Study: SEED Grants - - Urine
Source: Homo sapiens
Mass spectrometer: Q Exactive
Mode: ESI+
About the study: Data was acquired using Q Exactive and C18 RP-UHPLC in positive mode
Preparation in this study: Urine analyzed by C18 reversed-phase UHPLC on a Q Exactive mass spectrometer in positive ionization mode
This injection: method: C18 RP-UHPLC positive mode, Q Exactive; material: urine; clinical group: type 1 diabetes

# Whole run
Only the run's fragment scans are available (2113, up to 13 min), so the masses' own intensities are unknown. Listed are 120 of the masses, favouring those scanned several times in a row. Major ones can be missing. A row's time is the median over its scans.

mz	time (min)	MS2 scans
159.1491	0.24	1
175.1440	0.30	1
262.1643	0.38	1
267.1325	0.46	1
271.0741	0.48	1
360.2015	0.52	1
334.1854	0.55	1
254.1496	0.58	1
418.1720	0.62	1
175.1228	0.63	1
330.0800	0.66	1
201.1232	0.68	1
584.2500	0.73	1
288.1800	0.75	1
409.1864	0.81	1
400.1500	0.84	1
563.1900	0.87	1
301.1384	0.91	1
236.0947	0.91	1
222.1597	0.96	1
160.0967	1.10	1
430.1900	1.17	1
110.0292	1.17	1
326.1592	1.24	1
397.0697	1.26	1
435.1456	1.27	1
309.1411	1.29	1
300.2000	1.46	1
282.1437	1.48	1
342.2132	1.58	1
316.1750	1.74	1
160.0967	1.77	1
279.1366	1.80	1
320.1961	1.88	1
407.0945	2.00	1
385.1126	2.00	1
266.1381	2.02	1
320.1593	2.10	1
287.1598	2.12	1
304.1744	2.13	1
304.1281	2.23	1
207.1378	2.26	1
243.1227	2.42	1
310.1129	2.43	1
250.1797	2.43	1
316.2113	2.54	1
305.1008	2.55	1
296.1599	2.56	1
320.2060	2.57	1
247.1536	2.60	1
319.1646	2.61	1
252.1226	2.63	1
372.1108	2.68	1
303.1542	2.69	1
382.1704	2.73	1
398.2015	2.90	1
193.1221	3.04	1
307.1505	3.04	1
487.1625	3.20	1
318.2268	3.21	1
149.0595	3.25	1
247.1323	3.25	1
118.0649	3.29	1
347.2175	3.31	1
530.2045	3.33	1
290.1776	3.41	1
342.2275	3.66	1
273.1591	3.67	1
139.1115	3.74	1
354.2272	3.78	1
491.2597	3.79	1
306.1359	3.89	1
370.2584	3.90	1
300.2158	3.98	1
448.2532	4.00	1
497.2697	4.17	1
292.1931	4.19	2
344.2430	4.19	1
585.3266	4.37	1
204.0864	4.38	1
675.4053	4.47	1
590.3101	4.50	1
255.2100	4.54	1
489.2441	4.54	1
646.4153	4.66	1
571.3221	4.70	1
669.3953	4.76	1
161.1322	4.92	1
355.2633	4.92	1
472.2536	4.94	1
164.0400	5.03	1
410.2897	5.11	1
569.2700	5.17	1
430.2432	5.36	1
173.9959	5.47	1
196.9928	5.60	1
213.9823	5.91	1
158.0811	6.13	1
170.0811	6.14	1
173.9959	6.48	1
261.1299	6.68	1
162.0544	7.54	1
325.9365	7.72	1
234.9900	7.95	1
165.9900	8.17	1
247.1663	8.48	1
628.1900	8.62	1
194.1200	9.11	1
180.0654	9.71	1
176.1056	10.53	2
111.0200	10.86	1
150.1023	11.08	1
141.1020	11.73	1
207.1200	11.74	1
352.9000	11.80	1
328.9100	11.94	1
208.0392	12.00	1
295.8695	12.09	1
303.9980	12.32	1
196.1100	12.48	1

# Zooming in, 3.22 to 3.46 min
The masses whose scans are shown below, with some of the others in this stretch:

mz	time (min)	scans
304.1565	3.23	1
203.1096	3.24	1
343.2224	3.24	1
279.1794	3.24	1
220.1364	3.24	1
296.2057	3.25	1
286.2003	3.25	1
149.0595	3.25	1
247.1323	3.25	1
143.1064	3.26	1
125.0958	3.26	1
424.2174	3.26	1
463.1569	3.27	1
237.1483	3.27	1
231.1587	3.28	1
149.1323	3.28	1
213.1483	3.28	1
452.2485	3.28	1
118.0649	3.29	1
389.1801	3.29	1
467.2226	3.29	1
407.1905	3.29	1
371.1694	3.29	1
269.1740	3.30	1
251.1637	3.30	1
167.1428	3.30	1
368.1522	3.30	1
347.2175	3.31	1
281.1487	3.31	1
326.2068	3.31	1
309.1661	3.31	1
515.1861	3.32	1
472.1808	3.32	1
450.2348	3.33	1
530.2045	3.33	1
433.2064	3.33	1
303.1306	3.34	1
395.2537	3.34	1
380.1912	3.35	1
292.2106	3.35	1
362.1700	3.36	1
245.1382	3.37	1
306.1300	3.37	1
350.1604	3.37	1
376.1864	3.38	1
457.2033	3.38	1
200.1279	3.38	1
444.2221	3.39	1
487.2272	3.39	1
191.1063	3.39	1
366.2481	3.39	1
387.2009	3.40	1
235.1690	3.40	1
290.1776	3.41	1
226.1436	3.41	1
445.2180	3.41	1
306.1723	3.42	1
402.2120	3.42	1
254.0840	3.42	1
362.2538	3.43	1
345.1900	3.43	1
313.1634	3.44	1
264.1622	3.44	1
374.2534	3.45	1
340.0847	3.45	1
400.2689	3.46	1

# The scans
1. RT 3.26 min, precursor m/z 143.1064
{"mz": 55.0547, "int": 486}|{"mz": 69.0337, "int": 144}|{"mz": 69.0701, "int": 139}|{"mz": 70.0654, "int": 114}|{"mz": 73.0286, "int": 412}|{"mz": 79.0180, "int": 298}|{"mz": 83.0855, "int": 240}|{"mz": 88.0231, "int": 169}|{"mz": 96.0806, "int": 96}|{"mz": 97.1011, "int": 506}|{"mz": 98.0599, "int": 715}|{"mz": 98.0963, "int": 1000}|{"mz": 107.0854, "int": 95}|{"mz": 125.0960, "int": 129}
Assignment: Mass differences fit H2O to 125.0960, CH2O2 to 97.1011, C2H4O2 to 83.0855. By mass alone: 125.0960 C8H13O+, 98.0963 C6H12N+, 98.0599 C5H8NO+, 97.1011 C7H13+, 96.0806 C6H10N+, 83.0855 C6H11+, 73.0286 C3H5O2+, 70.0654 C4H8N+, 69.0701 C5H9+, 69.0337 C4H5O+, 55.0547 C4H7+.

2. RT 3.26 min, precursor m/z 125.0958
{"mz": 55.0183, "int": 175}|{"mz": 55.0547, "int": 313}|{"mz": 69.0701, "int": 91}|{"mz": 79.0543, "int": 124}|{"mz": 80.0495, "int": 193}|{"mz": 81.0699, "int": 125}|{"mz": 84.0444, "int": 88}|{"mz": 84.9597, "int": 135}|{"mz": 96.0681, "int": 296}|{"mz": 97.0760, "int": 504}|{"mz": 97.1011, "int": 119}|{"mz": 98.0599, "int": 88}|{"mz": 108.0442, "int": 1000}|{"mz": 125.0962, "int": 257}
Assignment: Ion formula C8H13O+; adduct and structure open.

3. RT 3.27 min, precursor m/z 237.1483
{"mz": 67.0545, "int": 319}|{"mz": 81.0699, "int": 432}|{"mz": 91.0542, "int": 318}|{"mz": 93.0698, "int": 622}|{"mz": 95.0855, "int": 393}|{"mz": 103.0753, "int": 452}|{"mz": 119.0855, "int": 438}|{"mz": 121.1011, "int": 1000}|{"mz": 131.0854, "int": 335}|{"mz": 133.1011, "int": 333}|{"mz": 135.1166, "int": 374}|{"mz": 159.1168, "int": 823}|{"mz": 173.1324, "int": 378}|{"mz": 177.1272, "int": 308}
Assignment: C14H21O3+; most likely C14H20O3 as [M+H]+. No structure assigned. (p = 0.84).
Peak formulas, by exact mass: m/z 177.1272 C12H17O+ loss of C2H4O2; m/z 173.1324 C13H17+ loss of CH2O2 + H2O; m/z 159.1168 C12H15+ loss of C2H6O3; m/z 135.1166 C10H15+; m/z 133.1011 C10H13+; m/z 131.0854 C10H11+; m/z 121.1011 C9H13+; m/z 119.0855 C9H11+; m/z 103.0753 C5H11O2+; m/z 95.0855 C7H11+; m/z 93.0698 C7H9+; m/z 91.0542 C7H7+; m/z 81.0699 C6H9+; m/z 67.0545 C5H7+

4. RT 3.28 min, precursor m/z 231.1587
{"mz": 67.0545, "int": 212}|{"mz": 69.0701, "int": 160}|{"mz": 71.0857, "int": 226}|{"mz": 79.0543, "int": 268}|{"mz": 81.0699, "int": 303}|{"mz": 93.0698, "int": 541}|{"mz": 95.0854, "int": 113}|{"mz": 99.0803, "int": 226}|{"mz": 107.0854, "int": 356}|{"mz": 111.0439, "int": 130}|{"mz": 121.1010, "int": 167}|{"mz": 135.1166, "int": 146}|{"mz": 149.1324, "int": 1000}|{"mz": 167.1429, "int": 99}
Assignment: Ion formula C12H23O4+; adduct and structure open. (p = 1.00).
Peak formulas, by exact mass: m/z 167.1429 C11H19O+ loss of CH2O2 + H2O; m/z 149.1324 C11H17+; m/z 135.1166 C10H15+; m/z 121.1010 C9H13+; m/z 111.0439 C6H7O2+; m/z 107.0854 C8H11+; m/z 99.0803 C6H11O+; m/z 95.0854 C7H11+; m/z 93.0698 C7H9+; m/z 81.0699 C6H9+; m/z 79.0543 C6H7+; m/z 71.0857 C5H11+; m/z 69.0701 C5H9+; m/z 67.0545 C5H7+

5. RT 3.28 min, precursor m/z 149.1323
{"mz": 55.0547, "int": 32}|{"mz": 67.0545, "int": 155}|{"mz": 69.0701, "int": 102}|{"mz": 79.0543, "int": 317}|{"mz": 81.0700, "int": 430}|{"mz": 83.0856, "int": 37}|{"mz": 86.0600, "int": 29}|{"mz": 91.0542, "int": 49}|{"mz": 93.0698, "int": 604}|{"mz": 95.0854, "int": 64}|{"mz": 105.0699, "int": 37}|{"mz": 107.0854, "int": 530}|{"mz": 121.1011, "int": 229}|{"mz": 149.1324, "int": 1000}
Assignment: Ion formula C11H17+; adduct and structure open. (p = 1.00).
Peak formulas, by exact mass: m/z 149.1324 precursor; m/z 121.1011 C9H13+ loss of C2H4; m/z 107.0854 C8H11+ loss of C3H6; m/z 105.0699 C8H9+ loss of C3H8; m/z 95.0854 C7H11+ loss of C4H6; m/z 93.0698 C7H9+ loss of C4H8; m/z 91.0542 C7H7+ loss of C4H10; m/z 83.0856 C6H11+ loss of C5H6; m/z 81.0700 C6H9+ loss of C5H8; m/z 79.0543 C6H7+ loss of C5H10; m/z 69.0701 C5H9+ loss of C6H8; m/z 67.0545 C5H7+ loss of C6H10; m/z 55.0547 C4H7+ loss of C7H10

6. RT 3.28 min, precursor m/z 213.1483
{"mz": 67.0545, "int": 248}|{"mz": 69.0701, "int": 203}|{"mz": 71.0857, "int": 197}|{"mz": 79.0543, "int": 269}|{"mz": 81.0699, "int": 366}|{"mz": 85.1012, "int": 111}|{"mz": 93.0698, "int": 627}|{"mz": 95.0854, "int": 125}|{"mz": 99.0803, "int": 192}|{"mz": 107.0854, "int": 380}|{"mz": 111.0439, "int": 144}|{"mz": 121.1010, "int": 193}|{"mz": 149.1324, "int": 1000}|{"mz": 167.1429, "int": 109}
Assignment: Ion formula C12H21O3+; adduct and structure open. (p = 1.00).
Peak formulas, by exact mass: m/z 167.1429 C11H19O+ loss of CH2O2; m/z 149.1324 C11H17+ loss of CH2O2 + H2O; m/z 121.1010 C9H13+ loss of C3H8O3; m/z 111.0439 C6H7O2+; m/z 107.0854 C8H11+; m/z 99.0803 C6H11O+; m/z 95.0854 C7H11+; m/z 93.0698 C7H9+; m/z 85.1012 C6H13+; m/z 81.0699 C6H9+; m/z 79.0543 C6H7+; m/z 71.0857 C5H11+; m/z 69.0701 C5H9+; m/z 67.0545 C5H7+

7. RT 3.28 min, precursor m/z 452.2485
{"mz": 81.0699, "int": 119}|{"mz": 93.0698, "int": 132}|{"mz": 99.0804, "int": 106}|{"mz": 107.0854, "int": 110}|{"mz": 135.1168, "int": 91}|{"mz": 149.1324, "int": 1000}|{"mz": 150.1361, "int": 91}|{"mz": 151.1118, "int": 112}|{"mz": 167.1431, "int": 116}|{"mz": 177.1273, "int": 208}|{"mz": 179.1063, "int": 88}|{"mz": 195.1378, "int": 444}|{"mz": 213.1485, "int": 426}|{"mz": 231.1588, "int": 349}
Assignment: C20H38NO10+; most likely C20H34O10 as [M+NH4]+. No structure assigned. (p = 0.98).
Peak formulas, by exact mass: m/z 231.1588 C12H23O4+; m/z 213.1485 C12H21O3+; m/z 195.1378 C12H19O2+; m/z 179.1063 C11H15O2+; m/z 177.1273 C12H17O+; m/z 167.1431 C11H19O+; m/z 151.1118 C10H15O+; m/z 149.1324 C11H17+; m/z 135.1168 C10H15+; m/z 107.0854 C8H11+; m/z 99.0804 C6H11O+; m/z 93.0698 C7H9+; m/z 81.0699 C6H9+

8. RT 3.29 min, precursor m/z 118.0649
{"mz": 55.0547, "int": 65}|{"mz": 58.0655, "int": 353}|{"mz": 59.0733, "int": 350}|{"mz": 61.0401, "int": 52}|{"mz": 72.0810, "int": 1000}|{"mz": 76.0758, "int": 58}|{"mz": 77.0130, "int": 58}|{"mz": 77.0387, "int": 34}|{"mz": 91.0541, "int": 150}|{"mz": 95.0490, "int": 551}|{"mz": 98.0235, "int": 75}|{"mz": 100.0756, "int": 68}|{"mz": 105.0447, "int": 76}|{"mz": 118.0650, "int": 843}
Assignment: Best ion formula, uncertain: C8H8N+.

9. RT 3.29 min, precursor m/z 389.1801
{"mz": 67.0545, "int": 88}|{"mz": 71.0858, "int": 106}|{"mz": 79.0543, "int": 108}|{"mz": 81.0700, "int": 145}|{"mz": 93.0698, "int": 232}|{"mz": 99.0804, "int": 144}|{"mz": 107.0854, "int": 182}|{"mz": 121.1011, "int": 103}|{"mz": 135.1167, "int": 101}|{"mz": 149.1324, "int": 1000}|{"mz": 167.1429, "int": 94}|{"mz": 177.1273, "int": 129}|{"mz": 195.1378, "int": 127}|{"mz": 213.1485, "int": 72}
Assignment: Ion formula C18H29O9+; adduct and structure open. (p = 0.99).
Peak formulas, by exact mass: m/z 213.1485 C12H21O3+; m/z 195.1378 C12H19O2+; m/z 177.1273 C12H17O+; m/z 167.1429 C11H19O+; m/z 149.1324 C11H17+; m/z 135.1167 C10H15+; m/z 121.1011 C9H13+; m/z 107.0854 C8H11+; m/z 99.0804 C6H11O+; m/z 93.0698 C7H9+; m/z 81.0700 C6H9+; m/z 79.0543 C6H7+; m/z 71.0858 C5H11+; m/z 67.0545 C5H7+

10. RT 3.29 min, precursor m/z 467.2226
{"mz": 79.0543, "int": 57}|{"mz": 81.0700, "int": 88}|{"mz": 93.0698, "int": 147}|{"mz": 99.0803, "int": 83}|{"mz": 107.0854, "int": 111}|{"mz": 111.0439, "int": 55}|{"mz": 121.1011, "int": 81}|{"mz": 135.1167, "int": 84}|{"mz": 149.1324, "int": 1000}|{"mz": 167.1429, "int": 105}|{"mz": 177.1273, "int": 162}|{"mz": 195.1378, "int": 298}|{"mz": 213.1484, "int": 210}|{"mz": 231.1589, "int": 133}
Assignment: Best ion formula, uncertain: C19H35N2O11+. (p = 0.77).
Peak formulas, by exact mass: m/z 231.1589 C12H23O4+; m/z 213.1484 C12H21O3+; m/z 195.1378 C12H19O2+; m/z 177.1273 C12H17O+; m/z 167.1429 C11H19O+; m/z 149.1324 C11H17+; m/z 135.1167 C10H15+; m/z 121.1011 C9H13+; m/z 111.0439 C6H7O2+; m/z 107.0854 C8H11+; m/z 99.0803 C6H11O+; m/z 93.0698 C7H9+; m/z 81.0700 C6H9+; m/z 79.0543 C6H7+

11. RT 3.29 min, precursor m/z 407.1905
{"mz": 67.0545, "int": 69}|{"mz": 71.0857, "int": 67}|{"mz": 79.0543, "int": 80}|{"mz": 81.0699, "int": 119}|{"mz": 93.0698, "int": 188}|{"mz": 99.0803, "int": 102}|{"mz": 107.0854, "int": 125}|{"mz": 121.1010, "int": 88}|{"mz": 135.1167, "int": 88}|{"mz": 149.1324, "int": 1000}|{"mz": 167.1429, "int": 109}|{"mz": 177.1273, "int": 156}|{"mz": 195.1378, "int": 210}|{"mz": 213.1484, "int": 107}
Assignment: Ion formula C18H31O10+; adduct and structure open. (p = 0.99).
Peak formulas, by exact mass: m/z 213.1484 C12H21O3+; m/z 195.1378 C12H19O2+; m/z 177.1273 C12H17O+; m/z 167.1429 C11H19O+; m/z 149.1324 C11H17+; m/z 135.1167 C10H15+; m/z 121.1010 C9H13+; m/z 107.0854 C8H11+; m/z 99.0803 C6H11O+; m/z 93.0698 C7H9+; m/z 81.0699 C6H9+; m/z 79.0543 C6H7+; m/z 71.0857 C5H11+; m/z 67.0545 C5H7+

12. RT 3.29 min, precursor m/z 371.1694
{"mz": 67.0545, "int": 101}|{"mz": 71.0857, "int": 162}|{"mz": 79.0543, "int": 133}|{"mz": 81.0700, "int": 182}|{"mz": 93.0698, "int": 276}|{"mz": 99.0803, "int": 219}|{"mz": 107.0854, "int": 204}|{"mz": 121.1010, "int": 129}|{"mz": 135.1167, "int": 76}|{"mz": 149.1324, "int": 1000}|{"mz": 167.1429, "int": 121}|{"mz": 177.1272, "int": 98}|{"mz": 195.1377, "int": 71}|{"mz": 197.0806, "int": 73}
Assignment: Ion formula C18H27O8+; adduct and structure open. This ion alone may not settle the call. (p = 0.96).
Peak formulas, by exact mass: m/z 197.0806 C10H13O4+; m/z 195.1377 C12H19O2+; m/z 177.1272 C12H17O+; m/z 167.1429 C11H19O+; m/z 149.1324 C11H17+; m/z 135.1167 C10H15+; m/z 121.1010 C9H13+; m/z 107.0854 C8H11+; m/z 99.0803 C6H11O+; m/z 93.0698 C7H9+; m/z 81.0700 C6H9+; m/z 79.0543 C6H7+; m/z 71.0857 C5H11+; m/z 67.0545 C5H7+

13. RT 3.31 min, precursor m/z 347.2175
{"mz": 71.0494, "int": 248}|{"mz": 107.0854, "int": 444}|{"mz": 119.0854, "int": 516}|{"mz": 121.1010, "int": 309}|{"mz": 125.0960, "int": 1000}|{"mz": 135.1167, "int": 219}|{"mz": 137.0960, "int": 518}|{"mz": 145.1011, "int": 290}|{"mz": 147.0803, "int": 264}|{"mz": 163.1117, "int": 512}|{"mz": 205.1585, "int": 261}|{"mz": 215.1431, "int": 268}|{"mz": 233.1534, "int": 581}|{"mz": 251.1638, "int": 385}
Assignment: Tentative formulas, best first: C16H31N2O6+, score 0.69. Top candidate: [M+H]+ of C16H30N2O6. Assuming C16H31N2O6+: assigned product ions: 251.1638 C15H23O3+, 233.1534 C15H21O2+, 215.1431 C15H19O+, 205.1585 C14H21O+, 163.1117 C11H15O+, 147.0803 C10H11O+, 145.1011 C11H13+, 137.0960 C9H13O+, 135.1167 C10H15+, 125.0960 C8H13O+, 121.1010 C9H13+, 119.0854 C9H11+, 107.0854 C8H11+, 71.0494 C4H7O+.

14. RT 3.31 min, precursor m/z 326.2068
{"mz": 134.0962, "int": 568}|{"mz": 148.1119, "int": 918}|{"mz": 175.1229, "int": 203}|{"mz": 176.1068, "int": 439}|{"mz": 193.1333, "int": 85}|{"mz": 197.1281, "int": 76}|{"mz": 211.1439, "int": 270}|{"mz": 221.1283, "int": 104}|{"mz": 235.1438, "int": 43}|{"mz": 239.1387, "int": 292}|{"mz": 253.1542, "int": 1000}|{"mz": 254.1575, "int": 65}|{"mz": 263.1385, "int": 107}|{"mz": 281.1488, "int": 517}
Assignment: Best ion formula, uncertain: C16H28N3O4+. (p = 0.59).
Peak formulas, by exact mass: m/z 281.1488 C14H21N2O4+ loss of C2H7N; m/z 263.1385 C14H19N2O3+; m/z 253.1542 C13H21N2O3+ loss of C3H7NO; m/z 239.1387 C12H19N2O3+ loss of C4H9NO; m/z 235.1438 C13H19N2O2+ loss of C3H9NO2; m/z 221.1283 C12H17N2O2+; m/z 211.1439 C11H19N2O2+; m/z 197.1281 C10H17N2O2+; m/z 193.1333 C11H17N2O+; m/z 176.1068 C11H14NO+; m/z 175.1229 C11H15N2+; m/z 148.1119 C10H14N+; m/z 134.0962 C9H12N+

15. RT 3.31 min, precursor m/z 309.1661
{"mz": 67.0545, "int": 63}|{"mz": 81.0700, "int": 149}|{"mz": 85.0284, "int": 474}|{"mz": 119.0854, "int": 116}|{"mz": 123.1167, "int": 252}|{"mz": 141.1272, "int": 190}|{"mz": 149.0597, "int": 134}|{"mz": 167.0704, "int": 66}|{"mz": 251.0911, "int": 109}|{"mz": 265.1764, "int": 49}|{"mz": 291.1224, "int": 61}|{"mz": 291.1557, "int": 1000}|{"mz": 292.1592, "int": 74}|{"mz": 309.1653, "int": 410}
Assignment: Best ion formula, uncertain: C15H26NaO5+. This ion alone may not settle the call. (p = 0.79).
Peak formulas, by exact mass: m/z 309.1653 precursor; m/z 291.1557 C15H24NaO4+ loss of H2O; m/z 265.1764 C14H26NaO3+ loss of CO2; m/z 167.0704 C9H11O3+; m/z 149.0597 C9H9O2+; m/z 141.1272 C9H17O+; m/z 123.1167 C9H15+; m/z 119.0854 C9H11+; m/z 85.0284 C4H5O2+; m/z 81.0700 C6H9+; m/z 67.0545 C5H7+

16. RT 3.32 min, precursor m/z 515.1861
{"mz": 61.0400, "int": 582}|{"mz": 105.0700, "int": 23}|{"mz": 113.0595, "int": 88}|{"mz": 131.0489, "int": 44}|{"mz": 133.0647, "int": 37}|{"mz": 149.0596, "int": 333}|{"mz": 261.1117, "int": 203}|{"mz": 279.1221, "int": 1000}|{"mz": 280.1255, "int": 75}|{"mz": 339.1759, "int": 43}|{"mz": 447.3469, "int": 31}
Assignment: Tentative formulas, best first: C22H31N2O12+, score 0.71. Top candidate: [M+H]+ of C22H30N2O12. Assuming C22H31N2O12+: fragment formulas: 279.1221 C15H19O5+, 261.1117 C15H17O4+, 149.0596 C9H9O2+, 131.0489 C9H7O+, 113.0595 C6H9O2+.

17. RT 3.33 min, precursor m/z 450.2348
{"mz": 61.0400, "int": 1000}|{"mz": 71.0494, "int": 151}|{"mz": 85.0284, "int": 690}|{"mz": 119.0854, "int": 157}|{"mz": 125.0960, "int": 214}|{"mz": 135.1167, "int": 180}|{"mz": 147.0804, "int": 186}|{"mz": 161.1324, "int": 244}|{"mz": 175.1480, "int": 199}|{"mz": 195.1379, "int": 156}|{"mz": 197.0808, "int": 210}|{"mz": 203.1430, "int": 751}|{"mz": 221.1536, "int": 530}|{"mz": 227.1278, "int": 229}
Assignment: Best ion formula, uncertain: C20H36NO10+. (p = 0.51).
Peak formulas, by exact mass: m/z 227.1278 C12H19O4+; m/z 221.1536 C14H21O2+; m/z 203.1430 C14H19O+; m/z 197.0808 C10H13O4+; m/z 195.1379 C12H19O2+; m/z 175.1480 C13H19+; m/z 161.1324 C12H17+; m/z 147.0804 C10H11O+; m/z 135.1167 C10H15+; m/z 125.0960 C8H13O+; m/z 119.0854 C9H11+; m/z 85.0284 C4H5O2+; m/z 71.0494 C4H7O+

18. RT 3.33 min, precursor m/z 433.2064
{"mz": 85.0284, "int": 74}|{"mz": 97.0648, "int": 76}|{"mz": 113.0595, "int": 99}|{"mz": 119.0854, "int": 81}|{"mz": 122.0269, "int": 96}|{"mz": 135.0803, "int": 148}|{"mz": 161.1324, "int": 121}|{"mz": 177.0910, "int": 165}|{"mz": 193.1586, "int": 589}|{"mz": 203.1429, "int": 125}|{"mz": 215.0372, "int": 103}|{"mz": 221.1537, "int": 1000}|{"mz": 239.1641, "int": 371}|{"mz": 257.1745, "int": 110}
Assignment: C20H33O10+; most likely C20H32O10 as [M+H]+. No structure assigned. (p = 0.79).
Peak formulas, by exact mass: m/z 257.1745 C14H25O4+; m/z 239.1641 C14H23O3+; m/z 221.1537 C14H21O2+; m/z 203.1429 C14H19O+; m/z 193.1586 C13H21O+; m/z 177.0910 C11H13O2+; m/z 161.1324 C12H17+; m/z 135.0803 C9H11O+; m/z 119.0854 C9H11+; m/z 113.0595 C6H9O2+; m/z 97.0648 C6H9O+; m/z 85.0284 C4H5O2+

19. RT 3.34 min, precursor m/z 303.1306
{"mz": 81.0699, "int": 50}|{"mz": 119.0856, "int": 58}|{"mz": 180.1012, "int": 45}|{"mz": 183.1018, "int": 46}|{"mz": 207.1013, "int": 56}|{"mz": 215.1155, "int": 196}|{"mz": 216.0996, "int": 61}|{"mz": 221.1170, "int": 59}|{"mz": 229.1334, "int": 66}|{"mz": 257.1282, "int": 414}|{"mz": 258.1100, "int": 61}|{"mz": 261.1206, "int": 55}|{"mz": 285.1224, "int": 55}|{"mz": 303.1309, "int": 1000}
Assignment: Ion formula C14H20N2NaO4+; adduct and structure open. This ion alone may not settle the call. (p = 0.91).
Peak formulas, by exact mass: m/z 303.1309 precursor; m/z 261.1206 C12H18N2NaO3+ loss of C2H2O; m/z 258.1100 C13H17NNaO3+ loss of CH3NO; m/z 229.1334 C14H17N2O+; m/z 221.1170 C13H17O3+ loss of CH3N2NaO; m/z 216.0996 C11H15NNaO2+ loss of C3H5NO2; m/z 215.1155 C11H16N2NaO+ loss of C3H4O3; m/z 207.1013 C12H15O3+ loss of C2H5N2NaO; m/z 183.1018 C10H15O3+; m/z 180.1012 C10H14NO2+; m/z 119.0856 C9H11+; m/z 81.0699 C6H9+

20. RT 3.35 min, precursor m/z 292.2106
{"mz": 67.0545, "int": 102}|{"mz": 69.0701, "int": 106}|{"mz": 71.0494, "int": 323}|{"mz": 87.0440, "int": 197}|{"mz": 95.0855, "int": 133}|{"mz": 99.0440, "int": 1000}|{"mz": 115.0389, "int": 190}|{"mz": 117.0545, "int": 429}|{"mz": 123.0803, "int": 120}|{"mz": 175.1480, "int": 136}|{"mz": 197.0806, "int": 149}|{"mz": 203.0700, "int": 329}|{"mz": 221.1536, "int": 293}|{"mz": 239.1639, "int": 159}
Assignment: A weak lead: FA 14:1;O3, C14H26O5, [M+NH4]+. (p = 0.71).
Peak formulas, by exact mass: m/z 239.1639 C14H23O3+ loss of 2 H2O + NH3; m/z 221.1536 C14H21O2+; m/z 175.1480 C13H19+; m/z 123.0803 C8H11O+; m/z 117.0545 C5H9O3+; m/z 115.0389 C5H7O3+; m/z 99.0440 C5H7O2+; m/z 95.0855 C7H11+; m/z 87.0440 C4H7O2+; m/z 71.0494 C4H7O+; m/z 69.0701 C5H9+; m/z 67.0545 C5H7+

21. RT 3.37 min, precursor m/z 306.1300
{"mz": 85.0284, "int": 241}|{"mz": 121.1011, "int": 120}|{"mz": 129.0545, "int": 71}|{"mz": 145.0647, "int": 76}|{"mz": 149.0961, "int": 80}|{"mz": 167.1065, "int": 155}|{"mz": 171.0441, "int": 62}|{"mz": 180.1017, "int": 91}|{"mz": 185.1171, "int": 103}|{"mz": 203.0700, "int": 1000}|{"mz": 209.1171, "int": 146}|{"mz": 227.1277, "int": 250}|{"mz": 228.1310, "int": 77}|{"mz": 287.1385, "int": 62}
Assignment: By mass alone: 149.0961 C10H13O+, 129.0545 C6H9O3+, 121.1011 C9H13+, 85.0284 C4H5O2+.

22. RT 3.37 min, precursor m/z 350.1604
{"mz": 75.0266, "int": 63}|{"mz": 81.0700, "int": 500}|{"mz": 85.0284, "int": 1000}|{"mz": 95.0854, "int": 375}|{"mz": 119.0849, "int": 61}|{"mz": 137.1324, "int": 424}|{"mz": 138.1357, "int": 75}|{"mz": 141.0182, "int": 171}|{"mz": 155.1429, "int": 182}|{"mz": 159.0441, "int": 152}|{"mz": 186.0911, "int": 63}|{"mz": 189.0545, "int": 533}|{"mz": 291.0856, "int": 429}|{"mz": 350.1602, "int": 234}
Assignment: Best ion formula, uncertain: C18H24NO6+. (p = 0.75).
Peak formulas, by exact mass: m/z 350.1602 precursor; m/z 291.0856 C15H15O6+ loss of C3H9N; m/z 189.0545 C11H9O3+; m/z 186.0911 C12H12NO+; m/z 159.0441 C10H7O2+; m/z 155.1429 C10H19O+; m/z 141.0182 C6H5O4+; m/z 137.1324 C10H17+; m/z 119.0849 C9H11+; m/z 95.0854 C7H11+; m/z 85.0284 C4H5O2+; m/z 81.0700 C6H9+

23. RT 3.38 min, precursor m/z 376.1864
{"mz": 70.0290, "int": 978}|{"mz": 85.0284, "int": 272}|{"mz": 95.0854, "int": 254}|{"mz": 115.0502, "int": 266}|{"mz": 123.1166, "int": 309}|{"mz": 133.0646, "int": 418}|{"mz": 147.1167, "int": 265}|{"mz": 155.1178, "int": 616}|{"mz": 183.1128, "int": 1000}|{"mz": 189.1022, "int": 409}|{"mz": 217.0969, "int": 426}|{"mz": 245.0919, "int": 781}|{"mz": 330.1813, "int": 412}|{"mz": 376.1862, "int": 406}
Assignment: C19H26N3O5+; most likely C19H25N3O5 as [M+H]+. No structure assigned. (p = 0.76). Likely class: Carboxylic acids and derivatives. A better scan would help confirm this.
Peak formulas, by exact mass: m/z 376.1862 precursor; m/z 330.1813 C18H24N3O3+ loss of CH2O2; m/z 245.0919 C13H13N2O3+; m/z 217.0969 C12H13N2O2+; m/z 189.1022 C11H13N2O+; m/z 183.1128 C9H15N2O2+; m/z 155.1178 C8H15N2O+; m/z 147.1167 C11H15+; m/z 133.0646 C9H9O+; m/z 123.1166 C9H15+; m/z 115.0502 C4H7N2O2+; m/z 95.0854 C7H11+; m/z 85.0284 C4H5O2+; m/z 70.0290 C3H4NO+

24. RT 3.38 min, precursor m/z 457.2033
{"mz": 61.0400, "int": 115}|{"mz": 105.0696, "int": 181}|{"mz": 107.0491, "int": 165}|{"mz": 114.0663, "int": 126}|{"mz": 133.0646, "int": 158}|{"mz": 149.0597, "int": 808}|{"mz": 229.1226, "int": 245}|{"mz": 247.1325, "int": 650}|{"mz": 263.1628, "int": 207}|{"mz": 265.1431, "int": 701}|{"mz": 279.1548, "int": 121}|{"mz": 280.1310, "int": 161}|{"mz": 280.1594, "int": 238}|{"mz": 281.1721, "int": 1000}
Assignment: Best ion formula, uncertain: C20H34NaO10+. This ion alone may not settle the call. (p = 0.66).
Peak formulas, by exact mass: m/z 281.1721 C14H26NaO4+; m/z 265.1431 C15H21O4+; m/z 263.1628 C16H23O3+; m/z 247.1325 C15H19O3+; m/z 229.1226 C15H17O2+; m/z 149.0597 C9H9O2+; m/z 133.0646 C9H9O+; m/z 107.0491 C7H7O+; m/z 105.0696 C8H9+

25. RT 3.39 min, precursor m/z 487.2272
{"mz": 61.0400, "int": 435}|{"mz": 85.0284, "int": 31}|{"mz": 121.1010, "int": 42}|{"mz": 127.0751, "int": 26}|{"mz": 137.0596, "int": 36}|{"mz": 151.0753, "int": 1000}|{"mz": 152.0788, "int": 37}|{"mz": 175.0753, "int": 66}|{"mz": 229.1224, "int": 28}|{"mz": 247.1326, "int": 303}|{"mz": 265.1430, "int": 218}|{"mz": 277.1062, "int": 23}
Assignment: Tentative formulas, best first: C22H35N2O10+, score 0.23.

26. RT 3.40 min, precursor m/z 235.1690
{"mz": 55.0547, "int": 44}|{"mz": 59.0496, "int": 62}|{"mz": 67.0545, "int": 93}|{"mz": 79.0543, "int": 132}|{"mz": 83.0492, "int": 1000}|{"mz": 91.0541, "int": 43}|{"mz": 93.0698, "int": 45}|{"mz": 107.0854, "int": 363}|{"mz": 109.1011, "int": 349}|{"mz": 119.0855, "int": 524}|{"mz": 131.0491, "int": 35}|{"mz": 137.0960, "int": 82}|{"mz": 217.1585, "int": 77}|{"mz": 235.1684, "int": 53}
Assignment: Ion formula C15H23O2+; adduct and structure open. (p = 1.00). Likely class: Prenol lipids.
Peak formulas, by exact mass: m/z 235.1684 precursor; m/z 217.1585 C15H21O+ loss of H2O; m/z 137.0960 C9H13O+ loss of C6H10O; m/z 119.0855 C9H11+; m/z 109.1011 C8H13+; m/z 107.0854 C8H11+; m/z 93.0698 C7H9+; m/z 91.0541 C7H7+; m/z 83.0492 C5H7O+; m/z 79.0543 C6H7+; m/z 67.0545 C5H7+; m/z 59.0496 C3H7O+; m/z 55.0547 C4H7+

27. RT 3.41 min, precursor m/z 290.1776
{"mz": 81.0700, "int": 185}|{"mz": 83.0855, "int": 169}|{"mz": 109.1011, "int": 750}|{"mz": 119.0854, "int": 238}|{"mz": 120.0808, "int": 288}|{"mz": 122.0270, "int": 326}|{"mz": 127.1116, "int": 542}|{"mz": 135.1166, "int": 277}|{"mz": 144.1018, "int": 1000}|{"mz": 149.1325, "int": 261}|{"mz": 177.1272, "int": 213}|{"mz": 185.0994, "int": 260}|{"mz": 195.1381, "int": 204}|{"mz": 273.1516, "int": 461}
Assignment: Best ion formula, uncertain: C14H28NO3S+. A better scan would help confirm this. (p = 0.74).
Peak formulas, by exact mass: m/z 273.1516 C14H25O3S+ loss of NH3; m/z 195.1381 C12H19O2+; m/z 185.0994 C10H17OS+; m/z 177.1272 C12H17O+; m/z 149.1325 C11H17+; m/z 144.1018 C7H14NO2+; m/z 135.1166 C10H15+; m/z 127.1116 C8H15O+; m/z 122.0270 C3H8NO2S+; m/z 120.0808 C8H10N+; m/z 119.0854 C9H11+; m/z 109.1011 C8H13+; m/z 83.0855 C6H11+; m/z 81.0700 C6H9+

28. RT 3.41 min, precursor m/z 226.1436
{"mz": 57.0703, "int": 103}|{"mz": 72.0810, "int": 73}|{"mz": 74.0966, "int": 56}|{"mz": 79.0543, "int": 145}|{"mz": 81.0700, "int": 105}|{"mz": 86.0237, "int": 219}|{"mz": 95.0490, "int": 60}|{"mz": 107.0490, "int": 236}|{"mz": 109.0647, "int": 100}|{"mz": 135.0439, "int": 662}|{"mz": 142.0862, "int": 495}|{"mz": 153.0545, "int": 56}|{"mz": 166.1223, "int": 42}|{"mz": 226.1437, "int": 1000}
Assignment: Ion formula C12H20NO3+; adduct and structure open. (p = 0.99).
Peak formulas, by exact mass: m/z 226.1437 precursor; m/z 166.1223 C10H16NO+ loss of C2H4O2; m/z 153.0545 C8H9O3+ loss of C4H11N; m/z 142.0862 C7H12NO2+ loss of C5H8O; m/z 109.0647 C7H9O+; m/z 107.0490 C7H7O+; m/z 95.0490 C6H7O+; m/z 86.0237 C3H4NO2+; m/z 81.0700 C6H9+; m/z 79.0543 C6H7+; m/z 74.0966 C4H12N+; m/z 72.0810 C4H10N+; m/z 57.0703 C4H9+

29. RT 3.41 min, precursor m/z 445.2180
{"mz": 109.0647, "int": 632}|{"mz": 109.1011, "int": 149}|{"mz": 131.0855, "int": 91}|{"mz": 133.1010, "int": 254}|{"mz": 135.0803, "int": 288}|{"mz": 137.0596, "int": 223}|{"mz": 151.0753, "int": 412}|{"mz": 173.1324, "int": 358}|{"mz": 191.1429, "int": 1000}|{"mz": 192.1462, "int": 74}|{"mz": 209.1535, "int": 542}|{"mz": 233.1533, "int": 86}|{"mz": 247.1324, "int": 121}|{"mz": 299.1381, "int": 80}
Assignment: Tentative formulas, best first: C20H33N2O9+, score 0.55. Assuming C20H33N2O9+: fragment formulas: 299.1381 C17H19N2O3+, 247.1324 C15H19O3+, 233.1533 C15H21O2+, 209.1535 C13H21O2+, 191.1429 C13H19O+, 173.1324 C13H17+, 151.0753 C9H11O2+, 137.0596 C8H9O2+, 135.0803 C9H11O+, 133.1010 C10H13+, 131.0855 C10H11+, 109.1011 C8H13+, 109.0647 C7H9O+.

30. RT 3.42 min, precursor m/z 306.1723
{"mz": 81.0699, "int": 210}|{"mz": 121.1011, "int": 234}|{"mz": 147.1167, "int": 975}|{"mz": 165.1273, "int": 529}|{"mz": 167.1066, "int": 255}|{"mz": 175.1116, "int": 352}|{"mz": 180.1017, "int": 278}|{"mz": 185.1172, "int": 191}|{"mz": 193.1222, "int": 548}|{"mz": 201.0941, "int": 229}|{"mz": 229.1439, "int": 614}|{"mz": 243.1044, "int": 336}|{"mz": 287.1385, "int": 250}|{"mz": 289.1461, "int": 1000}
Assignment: Tentative formulas, best first: C14H28NO4S+, score 0.76. Assuming C14H28NO4S+: assigned product ions: 289.1461 C14H25O4S+, 243.1044 C12H19O3S+, 229.1439 C12H21O4+, 201.0941 C10H17O2S+, 193.1222 C12H17O2+, 185.1172 C10H17O3+, 175.1116 C12H15O+, 167.1066 C10H15O2+, 165.1273 C11H17O+, 147.1167 C11H15+, 121.1011 C9H13+, 81.0699 C6H9+. Mass differences fit NH3 to 289.1461.

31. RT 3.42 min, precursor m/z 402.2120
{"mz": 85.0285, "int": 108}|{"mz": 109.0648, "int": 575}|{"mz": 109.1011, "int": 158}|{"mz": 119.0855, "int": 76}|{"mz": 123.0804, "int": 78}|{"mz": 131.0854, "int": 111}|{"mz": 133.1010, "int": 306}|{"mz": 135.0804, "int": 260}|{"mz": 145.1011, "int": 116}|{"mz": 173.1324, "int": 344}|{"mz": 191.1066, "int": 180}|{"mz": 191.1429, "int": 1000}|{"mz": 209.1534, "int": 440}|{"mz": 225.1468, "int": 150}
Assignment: Ion formula C19H32NO8+; adduct and structure open. (p = 0.91).
Peak formulas, by exact mass: m/z 209.1534 C13H21O2+; m/z 191.1429 C13H19O+; m/z 191.1066 C12H15O2+; m/z 173.1324 C13H17+; m/z 145.1011 C11H13+; m/z 135.0804 C9H11O+; m/z 133.1010 C10H13+; m/z 131.0854 C10H11+; m/z 123.0804 C8H11O+; m/z 119.0855 C9H11+; m/z 109.1011 C8H13+; m/z 109.0648 C7H9O+; m/z 85.0285 C4H5O2+

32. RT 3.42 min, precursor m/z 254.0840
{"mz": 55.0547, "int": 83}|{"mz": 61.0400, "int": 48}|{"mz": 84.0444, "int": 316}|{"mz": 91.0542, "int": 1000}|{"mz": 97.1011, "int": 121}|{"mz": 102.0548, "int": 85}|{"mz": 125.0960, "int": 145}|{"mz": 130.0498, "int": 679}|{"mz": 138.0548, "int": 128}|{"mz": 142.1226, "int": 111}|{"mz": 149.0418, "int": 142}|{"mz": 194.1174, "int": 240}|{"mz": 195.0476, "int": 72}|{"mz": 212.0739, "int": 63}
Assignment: [M+H]+ of C12H15NO3S, probably Benzylmercapturic acid, CC(=O)NC(CSCc1ccccc1)C(=O)O. (p = 0.72).
Peak formulas, by exact mass: m/z 212.0739 C10H14NO2S+ loss of C2H2O; m/z 195.0476 C10H11O2S+ (piece *C(CSCc1ccccc1)C(=O)O); m/z 194.1174 C11H16NO2+ loss of COS; m/z 149.0418 C9H9S+; m/z 138.0548 C7H8NO2+; m/z 130.0498 C5H8NO3+ (piece *CC(NC(C)=O)C(=O)O); m/z 125.0960 C8H13O+; m/z 102.0548 C4H8NO2+; m/z 97.1011 C7H13+; m/z 91.0542 C7H7+ benzyl/tropylium; m/z 84.0444 C4H6NO+; m/z 55.0547 C4H7+
Candidates for C12H15NO3S [M+H]+, with the chance of each: Benzylmercapturic acid, CC(=O)NC(CSCc1ccccc1)C(=O)O, p=0.72; something else, p=0.28

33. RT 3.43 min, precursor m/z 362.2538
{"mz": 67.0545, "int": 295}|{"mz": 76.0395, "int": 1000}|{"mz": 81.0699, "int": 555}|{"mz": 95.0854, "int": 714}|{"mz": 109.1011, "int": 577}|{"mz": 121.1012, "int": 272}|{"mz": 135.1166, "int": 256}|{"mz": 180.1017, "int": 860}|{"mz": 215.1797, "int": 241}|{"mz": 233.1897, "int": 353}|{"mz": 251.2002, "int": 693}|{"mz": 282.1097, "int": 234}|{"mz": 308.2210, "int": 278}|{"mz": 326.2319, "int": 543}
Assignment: C18H36NO6+; most likely C18H35NO6 as [M+H]+. No structure assigned. (p = 0.96).
Peak formulas, by exact mass: m/z 326.2319 C18H32NO4+ loss of 2 H2O; m/z 308.2210 C18H30NO3+ loss of 3 H2O; m/z 251.2002 C16H27O2+; m/z 233.1897 C16H25O+; m/z 215.1797 C16H23+; m/z 180.1017 C10H14NO2+; m/z 135.1166 C10H15+; m/z 121.1012 C9H13+; m/z 109.1011 C8H13+; m/z 95.0854 C7H11+; m/z 81.0699 C6H9+; m/z 76.0395 C2H6NO2+; m/z 67.0545 C5H7+
Candidates for C18H35NO6 [M+H]+, with the chance of each: O=C(O)CNC(=O)CCCCCCCC(O)C(O)CCCCCCO (in silico), p=0.16; something else, p=0.84

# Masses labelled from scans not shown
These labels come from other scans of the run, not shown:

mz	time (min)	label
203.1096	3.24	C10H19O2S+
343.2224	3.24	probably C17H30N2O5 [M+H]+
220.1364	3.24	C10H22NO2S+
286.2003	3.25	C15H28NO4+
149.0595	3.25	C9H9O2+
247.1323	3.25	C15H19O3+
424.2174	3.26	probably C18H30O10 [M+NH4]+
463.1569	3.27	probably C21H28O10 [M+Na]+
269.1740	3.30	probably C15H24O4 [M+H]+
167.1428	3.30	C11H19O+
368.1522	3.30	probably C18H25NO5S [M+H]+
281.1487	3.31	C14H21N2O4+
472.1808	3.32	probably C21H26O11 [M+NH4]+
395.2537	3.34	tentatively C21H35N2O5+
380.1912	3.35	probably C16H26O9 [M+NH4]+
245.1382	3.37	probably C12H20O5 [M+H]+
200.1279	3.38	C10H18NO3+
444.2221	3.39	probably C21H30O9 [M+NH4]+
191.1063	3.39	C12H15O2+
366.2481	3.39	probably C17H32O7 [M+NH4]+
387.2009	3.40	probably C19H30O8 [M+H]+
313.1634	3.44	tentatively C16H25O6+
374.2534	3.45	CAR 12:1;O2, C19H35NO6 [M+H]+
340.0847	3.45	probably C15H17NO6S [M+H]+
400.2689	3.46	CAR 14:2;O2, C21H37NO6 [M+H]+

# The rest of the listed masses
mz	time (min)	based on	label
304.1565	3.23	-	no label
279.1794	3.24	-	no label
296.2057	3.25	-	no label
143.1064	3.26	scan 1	no label
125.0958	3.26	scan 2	probably C8H13O+
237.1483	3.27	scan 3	probably C14H20O3 [M+H]+
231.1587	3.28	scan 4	C12H23O4+
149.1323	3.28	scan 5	C11H17+
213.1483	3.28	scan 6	C12H21O3+
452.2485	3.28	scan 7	probably C20H34O10 [M+NH4]+
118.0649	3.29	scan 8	tentatively C8H8N+
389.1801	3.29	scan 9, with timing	probably [M+H-H2O]+ of the molecule that gives 424.2174 (C18H30O10)
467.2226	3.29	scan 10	tentatively C19H35N2O11+
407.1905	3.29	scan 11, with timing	probably [M+H]+ of the molecule that gives 424.2174 (C18H30O10)
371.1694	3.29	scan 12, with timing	probably [M+H-2H2O]+ of the molecule that gives 424.2174 (C18H30O10)
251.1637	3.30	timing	probably [M+H-H2O]+ of the molecule that gives 269.1740 (C15H24O4)
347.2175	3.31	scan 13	no label
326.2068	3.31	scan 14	tentatively C16H28N3O4+
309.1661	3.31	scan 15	tentatively C15H26NaO5+
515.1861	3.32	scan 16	no label
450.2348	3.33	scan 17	tentatively C20H36NO10+
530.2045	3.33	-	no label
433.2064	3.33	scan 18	probably C20H32O10 [M+H]+
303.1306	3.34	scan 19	probably C14H20N2NaO4+
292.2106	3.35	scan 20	tentatively FA 14:1;O3, C14H26O5 [M+NH4]+
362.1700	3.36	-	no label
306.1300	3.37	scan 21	no label
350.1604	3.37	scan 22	tentatively C18H24NO6+
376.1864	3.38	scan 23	probably C19H25N3O5 [M+H]+
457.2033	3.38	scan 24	tentatively C20H34NaO10+
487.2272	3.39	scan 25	no label
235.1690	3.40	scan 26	C15H23O2+
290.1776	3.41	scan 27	tentatively C14H28NO3S+
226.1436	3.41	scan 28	C12H20NO3+
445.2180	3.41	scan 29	no label
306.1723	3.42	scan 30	no label
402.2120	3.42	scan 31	C19H32NO8+
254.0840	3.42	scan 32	likely Benzylmercapturic acid, C12H15NO3S [M+H]+
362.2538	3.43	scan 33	probably C18H35NO6 [M+H]+
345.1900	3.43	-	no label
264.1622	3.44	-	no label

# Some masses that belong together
- At 3.26 min, 4 masses probably come from one molecule, C18H30O10: 424.2174 [M+NH4]+, 407.1905 [M+H]+, 389.1801 [M+H-H2O]+ and 371.1694 [M+H-2H2O]+.
- At 3.30 min, 2 masses probably come from one molecule, C15H24O4: 269.1740 [M+H]+ and 251.1637 [M+H-H2O]+.